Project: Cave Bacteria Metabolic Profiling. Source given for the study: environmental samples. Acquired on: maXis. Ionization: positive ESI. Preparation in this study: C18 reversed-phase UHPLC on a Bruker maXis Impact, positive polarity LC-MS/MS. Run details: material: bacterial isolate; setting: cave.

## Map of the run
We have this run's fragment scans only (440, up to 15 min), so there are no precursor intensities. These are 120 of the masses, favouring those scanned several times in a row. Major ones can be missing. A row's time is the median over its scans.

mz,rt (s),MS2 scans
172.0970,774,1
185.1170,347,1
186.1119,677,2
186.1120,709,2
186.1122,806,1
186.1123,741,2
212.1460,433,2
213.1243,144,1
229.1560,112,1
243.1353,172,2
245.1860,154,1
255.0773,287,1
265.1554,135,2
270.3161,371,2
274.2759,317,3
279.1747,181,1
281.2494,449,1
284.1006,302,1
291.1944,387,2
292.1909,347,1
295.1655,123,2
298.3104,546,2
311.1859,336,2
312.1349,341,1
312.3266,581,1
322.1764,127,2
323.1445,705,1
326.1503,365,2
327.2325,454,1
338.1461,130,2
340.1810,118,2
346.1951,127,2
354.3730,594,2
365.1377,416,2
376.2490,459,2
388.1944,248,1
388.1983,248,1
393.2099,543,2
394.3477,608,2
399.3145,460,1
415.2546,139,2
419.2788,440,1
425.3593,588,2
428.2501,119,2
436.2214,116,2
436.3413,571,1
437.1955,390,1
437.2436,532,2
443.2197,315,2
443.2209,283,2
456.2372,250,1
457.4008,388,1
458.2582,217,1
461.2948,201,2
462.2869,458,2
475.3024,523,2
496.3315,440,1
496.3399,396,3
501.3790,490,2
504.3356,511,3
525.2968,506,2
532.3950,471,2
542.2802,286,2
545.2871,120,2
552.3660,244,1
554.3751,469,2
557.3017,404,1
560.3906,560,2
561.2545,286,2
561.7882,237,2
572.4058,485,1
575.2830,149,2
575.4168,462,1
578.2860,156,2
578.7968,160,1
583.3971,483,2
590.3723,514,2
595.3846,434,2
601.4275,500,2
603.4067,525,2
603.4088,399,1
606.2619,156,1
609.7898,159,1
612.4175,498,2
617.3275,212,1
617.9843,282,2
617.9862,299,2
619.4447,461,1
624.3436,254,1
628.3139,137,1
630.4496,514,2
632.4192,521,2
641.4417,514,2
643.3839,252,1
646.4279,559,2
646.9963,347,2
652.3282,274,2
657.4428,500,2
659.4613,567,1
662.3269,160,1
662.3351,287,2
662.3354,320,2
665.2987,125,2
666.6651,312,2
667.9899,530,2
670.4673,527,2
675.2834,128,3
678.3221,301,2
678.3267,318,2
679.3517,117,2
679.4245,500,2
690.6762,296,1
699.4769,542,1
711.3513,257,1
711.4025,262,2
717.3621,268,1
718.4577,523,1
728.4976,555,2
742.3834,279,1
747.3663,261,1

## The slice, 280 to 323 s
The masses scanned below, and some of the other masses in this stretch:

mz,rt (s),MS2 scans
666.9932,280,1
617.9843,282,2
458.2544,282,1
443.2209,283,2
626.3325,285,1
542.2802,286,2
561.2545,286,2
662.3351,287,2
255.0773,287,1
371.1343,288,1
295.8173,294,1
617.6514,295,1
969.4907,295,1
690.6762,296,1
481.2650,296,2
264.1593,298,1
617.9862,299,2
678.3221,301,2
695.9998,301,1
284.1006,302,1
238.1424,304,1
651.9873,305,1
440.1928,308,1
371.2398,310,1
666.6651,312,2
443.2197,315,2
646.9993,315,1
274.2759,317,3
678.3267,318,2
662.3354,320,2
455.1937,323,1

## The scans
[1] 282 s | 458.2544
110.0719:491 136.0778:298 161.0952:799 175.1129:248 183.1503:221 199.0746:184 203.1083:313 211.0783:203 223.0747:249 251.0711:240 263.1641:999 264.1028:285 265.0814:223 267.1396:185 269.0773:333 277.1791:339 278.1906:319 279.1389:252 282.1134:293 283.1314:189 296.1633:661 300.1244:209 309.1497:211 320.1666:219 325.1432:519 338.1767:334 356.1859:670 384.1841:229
Ion C26H36NO6+, likely [M+H]+ of C26H35NO6; structure open. This scan alone may not settle the call. Estimated probability 0.77.
Peak formulas, by exact mass:
  161.0952 = C11H13O+
  175.1129 = C12H15O+
  199.0746 = C13H11O2+
  203.1083 = C13H15O2+
  223.0747 = C15H11O2+
  251.0711 = C16H11O3+
  263.1641 = C16H23O3+
  267.1396 = C18H19O2+
  277.1791 = C17H25O3+
  278.1906 = C20H24N+
  279.1389 = C19H19O2+
  282.1134 = C17H16NO3+
  283.1314 = C18H19O3+
  296.1633 = C19H22NO2+
  300.1244 = C17H18NO4+
  309.1497 = C20H21O3+
  325.1432 = C20H21O4+
  338.1767 = C21H24NO3+
  356.1859 = C21H26NO4+
  384.1841 = C22H26NO5+ (C4H10O lost)

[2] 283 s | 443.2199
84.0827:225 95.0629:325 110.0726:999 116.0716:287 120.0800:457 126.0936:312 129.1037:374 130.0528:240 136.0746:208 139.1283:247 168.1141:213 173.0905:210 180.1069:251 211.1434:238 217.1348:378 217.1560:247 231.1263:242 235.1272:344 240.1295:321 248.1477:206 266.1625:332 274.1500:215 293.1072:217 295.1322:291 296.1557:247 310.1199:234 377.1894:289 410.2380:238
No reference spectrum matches. No formula scored well. By mass alone: 116.0716 C5H10NO2+, 84.0827 C5H10N+.

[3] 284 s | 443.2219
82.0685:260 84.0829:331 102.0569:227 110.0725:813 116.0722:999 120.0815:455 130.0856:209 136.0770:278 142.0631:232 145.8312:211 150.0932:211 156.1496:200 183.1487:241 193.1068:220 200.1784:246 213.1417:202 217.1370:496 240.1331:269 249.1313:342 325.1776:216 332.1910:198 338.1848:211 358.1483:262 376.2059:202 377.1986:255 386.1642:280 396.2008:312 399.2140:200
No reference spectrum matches. No formula scored well. By mass alone: 116.0722 C5H10NO2+, 102.0569 C4H8NO2+.

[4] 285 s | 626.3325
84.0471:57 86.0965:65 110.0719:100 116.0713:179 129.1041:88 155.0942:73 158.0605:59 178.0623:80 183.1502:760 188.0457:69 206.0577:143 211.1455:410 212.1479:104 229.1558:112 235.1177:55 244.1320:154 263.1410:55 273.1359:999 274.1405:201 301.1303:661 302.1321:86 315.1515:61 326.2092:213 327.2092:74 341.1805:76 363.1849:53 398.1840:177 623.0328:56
Ion C31H44N7O7+, likely [M+H]+ of C31H43N7O7; structure open. Estimated probability 0.82.
Peak formulas, by exact mass:
  86.0965 = C5H12N+
  110.0719 = C5H8N3+
  116.0713 = C5H10NO2+
  129.1041 = C6H13N2O+
  158.0605 = C10H8NO+
  178.0623 = C8H8N3O2+
  183.1502 = C10H19N2O+
  188.0457 = C9H6N3O2+
  211.1455 = C11H19N2O2+
  229.1558 = C11H21N2O3+
  315.1515 = C21H19N2O+
  398.1840 = C20H24N5O4+

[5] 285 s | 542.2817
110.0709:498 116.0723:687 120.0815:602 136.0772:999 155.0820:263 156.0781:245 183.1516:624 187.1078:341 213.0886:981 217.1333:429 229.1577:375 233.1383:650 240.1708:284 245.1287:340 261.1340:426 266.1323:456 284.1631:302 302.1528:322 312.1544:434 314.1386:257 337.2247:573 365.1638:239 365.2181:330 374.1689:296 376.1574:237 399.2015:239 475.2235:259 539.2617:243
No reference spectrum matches. No formula scored well. By mass alone: 116.0723 C5H10NO2+.

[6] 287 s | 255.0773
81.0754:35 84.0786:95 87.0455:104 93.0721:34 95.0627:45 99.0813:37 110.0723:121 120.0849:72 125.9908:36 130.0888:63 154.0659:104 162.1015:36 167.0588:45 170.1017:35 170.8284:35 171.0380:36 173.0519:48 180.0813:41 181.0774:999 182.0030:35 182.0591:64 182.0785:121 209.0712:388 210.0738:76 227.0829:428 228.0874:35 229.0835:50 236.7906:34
Ion C14H11N2O3+, likely [M+H]+ of C14H10N2O3; structure open. Estimated probability 0.83.
Peak formulas, by exact mass:
  154.0659 = C11H8N+
  167.0588 = C11H7N2+ (C3H4O3 lost)
  180.0813 = C13H10N+ (CHNO3 lost)
  181.0774 = C12H9N2+ (C2H2O3 lost)
  182.0591 = C12H8NO+ (C2H3NO2 lost)
  209.0712 = C13H9N2O+ (CH2O2 lost)
  227.0829 = C13H11N2O2+ (CO lost)

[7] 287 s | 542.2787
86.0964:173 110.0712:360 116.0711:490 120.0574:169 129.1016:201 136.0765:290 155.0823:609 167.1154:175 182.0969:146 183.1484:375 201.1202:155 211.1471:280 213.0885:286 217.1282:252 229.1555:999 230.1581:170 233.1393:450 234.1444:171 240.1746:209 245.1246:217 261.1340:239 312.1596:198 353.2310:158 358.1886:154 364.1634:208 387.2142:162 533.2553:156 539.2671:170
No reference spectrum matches. No formula scored well. By mass alone: 116.0711 C5H10NO2+, 86.0964 C5H12N+.

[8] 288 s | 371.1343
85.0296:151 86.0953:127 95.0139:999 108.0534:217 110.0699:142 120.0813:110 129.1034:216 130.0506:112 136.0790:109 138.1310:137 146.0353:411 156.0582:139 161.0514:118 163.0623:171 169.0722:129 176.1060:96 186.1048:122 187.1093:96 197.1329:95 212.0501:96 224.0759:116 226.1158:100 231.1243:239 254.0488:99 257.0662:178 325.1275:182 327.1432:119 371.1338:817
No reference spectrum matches. Formula candidates: C18H19N4O5+ 0.25. Mass differences fit CO2 to 327.1432, CH2O2 to 325.1275. By mass alone: 86.0953 C5H12N+, 85.0296 C4H5O2+.

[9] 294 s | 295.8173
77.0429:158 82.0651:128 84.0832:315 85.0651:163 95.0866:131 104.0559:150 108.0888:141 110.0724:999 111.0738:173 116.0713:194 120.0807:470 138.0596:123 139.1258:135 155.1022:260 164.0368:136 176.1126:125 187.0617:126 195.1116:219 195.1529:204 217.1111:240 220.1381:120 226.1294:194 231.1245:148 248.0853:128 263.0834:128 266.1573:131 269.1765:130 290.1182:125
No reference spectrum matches. No formula scored well. By mass alone: 95.0866 C7H11+.

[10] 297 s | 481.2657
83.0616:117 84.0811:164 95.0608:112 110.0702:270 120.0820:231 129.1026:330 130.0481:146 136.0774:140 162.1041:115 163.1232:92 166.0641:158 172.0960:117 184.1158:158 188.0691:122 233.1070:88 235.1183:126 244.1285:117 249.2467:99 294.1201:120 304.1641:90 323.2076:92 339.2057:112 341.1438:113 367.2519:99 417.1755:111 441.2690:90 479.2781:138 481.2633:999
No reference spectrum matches. No formula scored well. By mass alone: 84.0811 C5H10N+, 83.0616 C4H7N2+.

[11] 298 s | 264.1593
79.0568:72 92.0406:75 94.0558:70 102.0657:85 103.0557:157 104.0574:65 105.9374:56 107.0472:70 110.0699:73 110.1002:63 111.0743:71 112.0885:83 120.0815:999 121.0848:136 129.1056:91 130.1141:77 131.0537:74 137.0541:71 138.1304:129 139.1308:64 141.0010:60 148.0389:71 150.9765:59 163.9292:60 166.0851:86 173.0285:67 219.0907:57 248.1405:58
Tentatively Phe-C6:0, CCCCCC(=O)NC(Cc1ccccc1)C(=O)O or a related isomer (C15H21NO3, [M+H]+). Estimated probability 0.58. Class: Carboxylic acids and derivatives.
Ranked candidates for C15H21NO3 [M+H]+:
  Phe-C6:0, CCCCCC(=O)NC(Cc1ccccc1)C(=O)O: 0.43
  2-(4-methylpentanoylamino)-3-phenylpropanoic acid, CC(C)CCC(=O)NC(Cc1ccccc1)C(=O)O: 0.15
  other: 0.42
Peak formulas, by exact mass:
  103.0557 = C8H7+
  120.0815 = C8H10N+
  148.0389 = C8H6NO2+
  166.0851 = C9H12NO2+ (C6H10O lost)

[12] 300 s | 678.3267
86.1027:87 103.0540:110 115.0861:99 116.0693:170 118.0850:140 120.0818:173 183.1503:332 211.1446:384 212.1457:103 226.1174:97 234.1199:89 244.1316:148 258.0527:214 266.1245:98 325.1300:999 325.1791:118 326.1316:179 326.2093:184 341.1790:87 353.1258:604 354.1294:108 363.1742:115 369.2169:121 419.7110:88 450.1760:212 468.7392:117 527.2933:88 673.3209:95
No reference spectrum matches. No formula scored well. By mass alone: 118.0850 C5H12NO2+, 116.0693 C5H10NO2+, 115.0861 C5H11N2O+.

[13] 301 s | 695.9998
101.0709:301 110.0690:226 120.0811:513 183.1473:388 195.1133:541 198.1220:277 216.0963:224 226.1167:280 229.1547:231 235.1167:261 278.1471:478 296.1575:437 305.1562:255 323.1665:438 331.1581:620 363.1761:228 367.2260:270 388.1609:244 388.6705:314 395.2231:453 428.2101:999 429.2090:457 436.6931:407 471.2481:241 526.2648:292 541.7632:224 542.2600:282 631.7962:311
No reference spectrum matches. No formula scored well. By mass alone: 101.0709 C4H9N2O+.

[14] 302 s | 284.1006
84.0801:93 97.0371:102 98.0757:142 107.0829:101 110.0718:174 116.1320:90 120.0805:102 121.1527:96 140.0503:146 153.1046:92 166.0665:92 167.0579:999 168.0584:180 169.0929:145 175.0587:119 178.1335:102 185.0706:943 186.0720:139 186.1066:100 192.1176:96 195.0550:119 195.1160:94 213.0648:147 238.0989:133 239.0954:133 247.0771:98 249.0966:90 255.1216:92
Ion C15H14N3O3+, likely [M+H]+ of C15H13N3O3; structure open. Estimated probability 0.75.
Ranked candidates for C15H13N3O3 [M+H]+:
  2-(9H-pyrido[3,4-b]indole-3-carbonylamino)propanoic acid, CC(NC(=O)c1cc2c(cn1)[nH]c1ccccc12)C(=O)O: 0.38
  methyl 2-(9H-pyrido[3,4-b]indole-3-carbonylamino)acetate, COC(=O)CNC(=O)c1cc2c(cn1)[nH]c1ccccc12: 0.05
  other: 0.57
Peak formulas, by exact mass:
  110.0718 = C5H8N3+
  120.0805 = C8H10N+
  140.0503 = C10H6N+
  166.0665 = C12H8N+
  185.0706 = C11H9N2O+ (C4H5NO2 lost)
  195.0550 = C12H7N2O+ (C3H7NO2 lost)
  213.0648 = C12H9N2O2+ (C3H5NO lost)
  238.0989 = C14H12N3O+ (CH2O2 lost)

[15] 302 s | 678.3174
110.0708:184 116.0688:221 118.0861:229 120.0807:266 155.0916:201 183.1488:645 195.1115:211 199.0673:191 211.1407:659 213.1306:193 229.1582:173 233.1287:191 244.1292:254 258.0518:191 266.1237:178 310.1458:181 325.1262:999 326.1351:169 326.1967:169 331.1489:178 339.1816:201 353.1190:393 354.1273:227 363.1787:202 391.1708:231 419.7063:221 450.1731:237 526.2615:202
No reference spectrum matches. No formula scored well. By mass alone: 118.0861 C5H12NO2+, 116.0688 C5H10NO2+.

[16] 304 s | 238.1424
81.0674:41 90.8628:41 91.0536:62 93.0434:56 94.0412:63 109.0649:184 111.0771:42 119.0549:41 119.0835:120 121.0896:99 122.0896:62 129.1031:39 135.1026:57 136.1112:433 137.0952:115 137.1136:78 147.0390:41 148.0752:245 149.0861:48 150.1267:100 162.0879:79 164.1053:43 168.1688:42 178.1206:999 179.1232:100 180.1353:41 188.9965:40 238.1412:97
Ion formula C13H20NO3+; adduct and structure open. This scan alone may not settle the call. Some main peaks are unassigned, so the spectrum may be mixed.

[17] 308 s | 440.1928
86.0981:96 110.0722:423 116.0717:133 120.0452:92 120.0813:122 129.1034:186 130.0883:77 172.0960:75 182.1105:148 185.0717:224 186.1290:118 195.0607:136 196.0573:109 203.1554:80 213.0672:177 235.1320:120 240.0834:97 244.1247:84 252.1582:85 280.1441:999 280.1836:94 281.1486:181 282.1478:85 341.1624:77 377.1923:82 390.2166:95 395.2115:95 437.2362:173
Ion C22H26N5O5+, likely [M+H]+ of C22H25N5O5; structure open. This scan alone may not settle the call. Estimated probability 0.73.
Ranked candidates for C22H25N5O5 [M+H]+:
  CC(C)CC(NC(=O)c1cc2c(cn1)[nH]c1ccccc12)C(=O)NC(CC(N)=O)C(=O)O (in silico): 0.13
  other: 0.87
Peak formulas, by exact mass:
  86.0981 = C5H12N+
  110.0722 = C5H8N3+
  116.0717 = C5H10NO2+
  120.0452 = C7H6NO+
  120.0813 = C8H10N+
  129.1034 = C6H13N2O+
  172.0960 = C8H14NO3+
  185.0717 = C11H9N2O+
  186.1290 = C13H16N+
  203.1554 = C13H19N2+
  213.0672 = C12H9N2O2+
  235.1320 = C14H19O3+
  240.0834 = C18H10N+
  280.1441 = C17H18N3O+
  280.1836 = C18H22N3+
  341.1624 = C18H21N4O3+ (C4H5NO2 lost)

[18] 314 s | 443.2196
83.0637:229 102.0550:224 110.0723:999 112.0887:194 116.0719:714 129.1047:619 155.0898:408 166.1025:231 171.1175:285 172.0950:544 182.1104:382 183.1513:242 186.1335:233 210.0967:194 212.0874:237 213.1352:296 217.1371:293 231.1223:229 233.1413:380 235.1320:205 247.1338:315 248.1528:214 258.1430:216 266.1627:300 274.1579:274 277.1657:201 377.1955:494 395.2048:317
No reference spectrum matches. No formula scored well. By mass alone: 116.0719 C5H10NO2+, 102.0550 C4H8NO2+.

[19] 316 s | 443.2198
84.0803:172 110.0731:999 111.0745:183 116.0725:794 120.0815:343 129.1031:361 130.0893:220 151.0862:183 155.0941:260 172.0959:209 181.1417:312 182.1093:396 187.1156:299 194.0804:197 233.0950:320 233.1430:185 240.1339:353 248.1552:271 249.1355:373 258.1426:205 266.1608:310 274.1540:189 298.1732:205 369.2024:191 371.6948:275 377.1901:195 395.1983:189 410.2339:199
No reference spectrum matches. No formula scored well. By mass alone: 116.0725 C5H10NO2+, 84.0803 C5H10N+.

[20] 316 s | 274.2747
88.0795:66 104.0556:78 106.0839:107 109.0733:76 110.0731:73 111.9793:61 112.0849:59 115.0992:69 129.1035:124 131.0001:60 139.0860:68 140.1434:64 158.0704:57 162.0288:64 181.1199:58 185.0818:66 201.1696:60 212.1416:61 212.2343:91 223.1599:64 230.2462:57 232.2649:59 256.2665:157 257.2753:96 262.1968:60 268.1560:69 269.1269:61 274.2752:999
Best ion formula, uncertain: C16H36NO2+.

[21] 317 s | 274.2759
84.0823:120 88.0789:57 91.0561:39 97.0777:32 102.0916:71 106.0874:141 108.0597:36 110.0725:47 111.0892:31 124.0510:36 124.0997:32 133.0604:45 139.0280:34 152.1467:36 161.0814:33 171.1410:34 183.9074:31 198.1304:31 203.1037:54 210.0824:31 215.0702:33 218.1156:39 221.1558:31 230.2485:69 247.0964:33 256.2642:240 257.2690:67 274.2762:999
Best ion formula, uncertain: C16H36NO2+.

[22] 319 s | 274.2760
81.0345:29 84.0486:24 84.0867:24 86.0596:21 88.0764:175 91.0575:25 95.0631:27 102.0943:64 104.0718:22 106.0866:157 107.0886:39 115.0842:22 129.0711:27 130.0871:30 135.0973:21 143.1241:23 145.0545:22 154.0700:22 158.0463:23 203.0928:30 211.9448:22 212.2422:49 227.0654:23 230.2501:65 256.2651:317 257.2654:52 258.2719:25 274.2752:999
Best ion formula, uncertain: C16H36NO2+. Estimated probability 0.86.
Ranked candidates:
  Lauryldiethanolamine, CCCCCCCCCCCCN(CCO)CCO as [M+H]+: 0.26
  Palmitic acid, CCCCCCCCCCCCCCCC(=O)O as [M+NH4]+: 0.20
  other: 0.54
Peak formulas, by exact mass:
  86.0596 = C4H8NO+
  88.0764 = C4H10NO+
  104.0718 = C4H10NO2+
  106.0866 = C4H12NO2+
  230.2501 = C14H32NO+ (C2H4O lost)
  256.2651 = C16H34NO+ (H2O lost)
  274.2752 = precursor

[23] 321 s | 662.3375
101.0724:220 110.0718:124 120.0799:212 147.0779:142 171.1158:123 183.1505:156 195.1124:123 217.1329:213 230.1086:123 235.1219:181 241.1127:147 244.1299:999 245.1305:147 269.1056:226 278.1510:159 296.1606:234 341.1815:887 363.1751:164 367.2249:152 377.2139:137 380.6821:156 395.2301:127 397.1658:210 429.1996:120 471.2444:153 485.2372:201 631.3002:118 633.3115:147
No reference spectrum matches. No formula scored well. Mass differences fit CH5N to 631.3002. By mass alone: 101.0724 C4H9N2O+.

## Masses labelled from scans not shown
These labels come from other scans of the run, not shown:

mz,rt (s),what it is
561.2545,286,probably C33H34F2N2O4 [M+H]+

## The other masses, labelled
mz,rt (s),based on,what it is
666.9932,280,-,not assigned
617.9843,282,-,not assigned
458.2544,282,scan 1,probably C26H35NO6 [M+H]+
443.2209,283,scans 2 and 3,not assigned
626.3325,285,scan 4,probably C31H43N7O7 [M+H]+
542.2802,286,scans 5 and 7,not assigned
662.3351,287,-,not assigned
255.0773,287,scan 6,probably C14H10N2O3 [M+H]+
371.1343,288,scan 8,not assigned
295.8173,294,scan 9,not assigned
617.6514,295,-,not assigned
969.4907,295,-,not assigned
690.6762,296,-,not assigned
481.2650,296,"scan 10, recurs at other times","not assigned (perhaps background, or a peak's tail)"
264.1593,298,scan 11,"tentatively Phe-C6:0 or an isomer, C15H21NO3 [M+H]+"
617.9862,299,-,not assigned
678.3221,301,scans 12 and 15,not assigned
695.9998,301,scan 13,not assigned
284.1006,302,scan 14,probably C15H13N3O3 [M+H]+
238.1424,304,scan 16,probably C13H20NO3+ (the spectrum may be mixed)
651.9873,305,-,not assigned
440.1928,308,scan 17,probably C22H25N5O5 [M+H]+
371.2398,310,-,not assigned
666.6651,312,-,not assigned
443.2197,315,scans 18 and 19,not assigned
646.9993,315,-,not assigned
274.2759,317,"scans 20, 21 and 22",tentatively C16H36NO2+
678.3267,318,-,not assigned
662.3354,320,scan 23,not assigned
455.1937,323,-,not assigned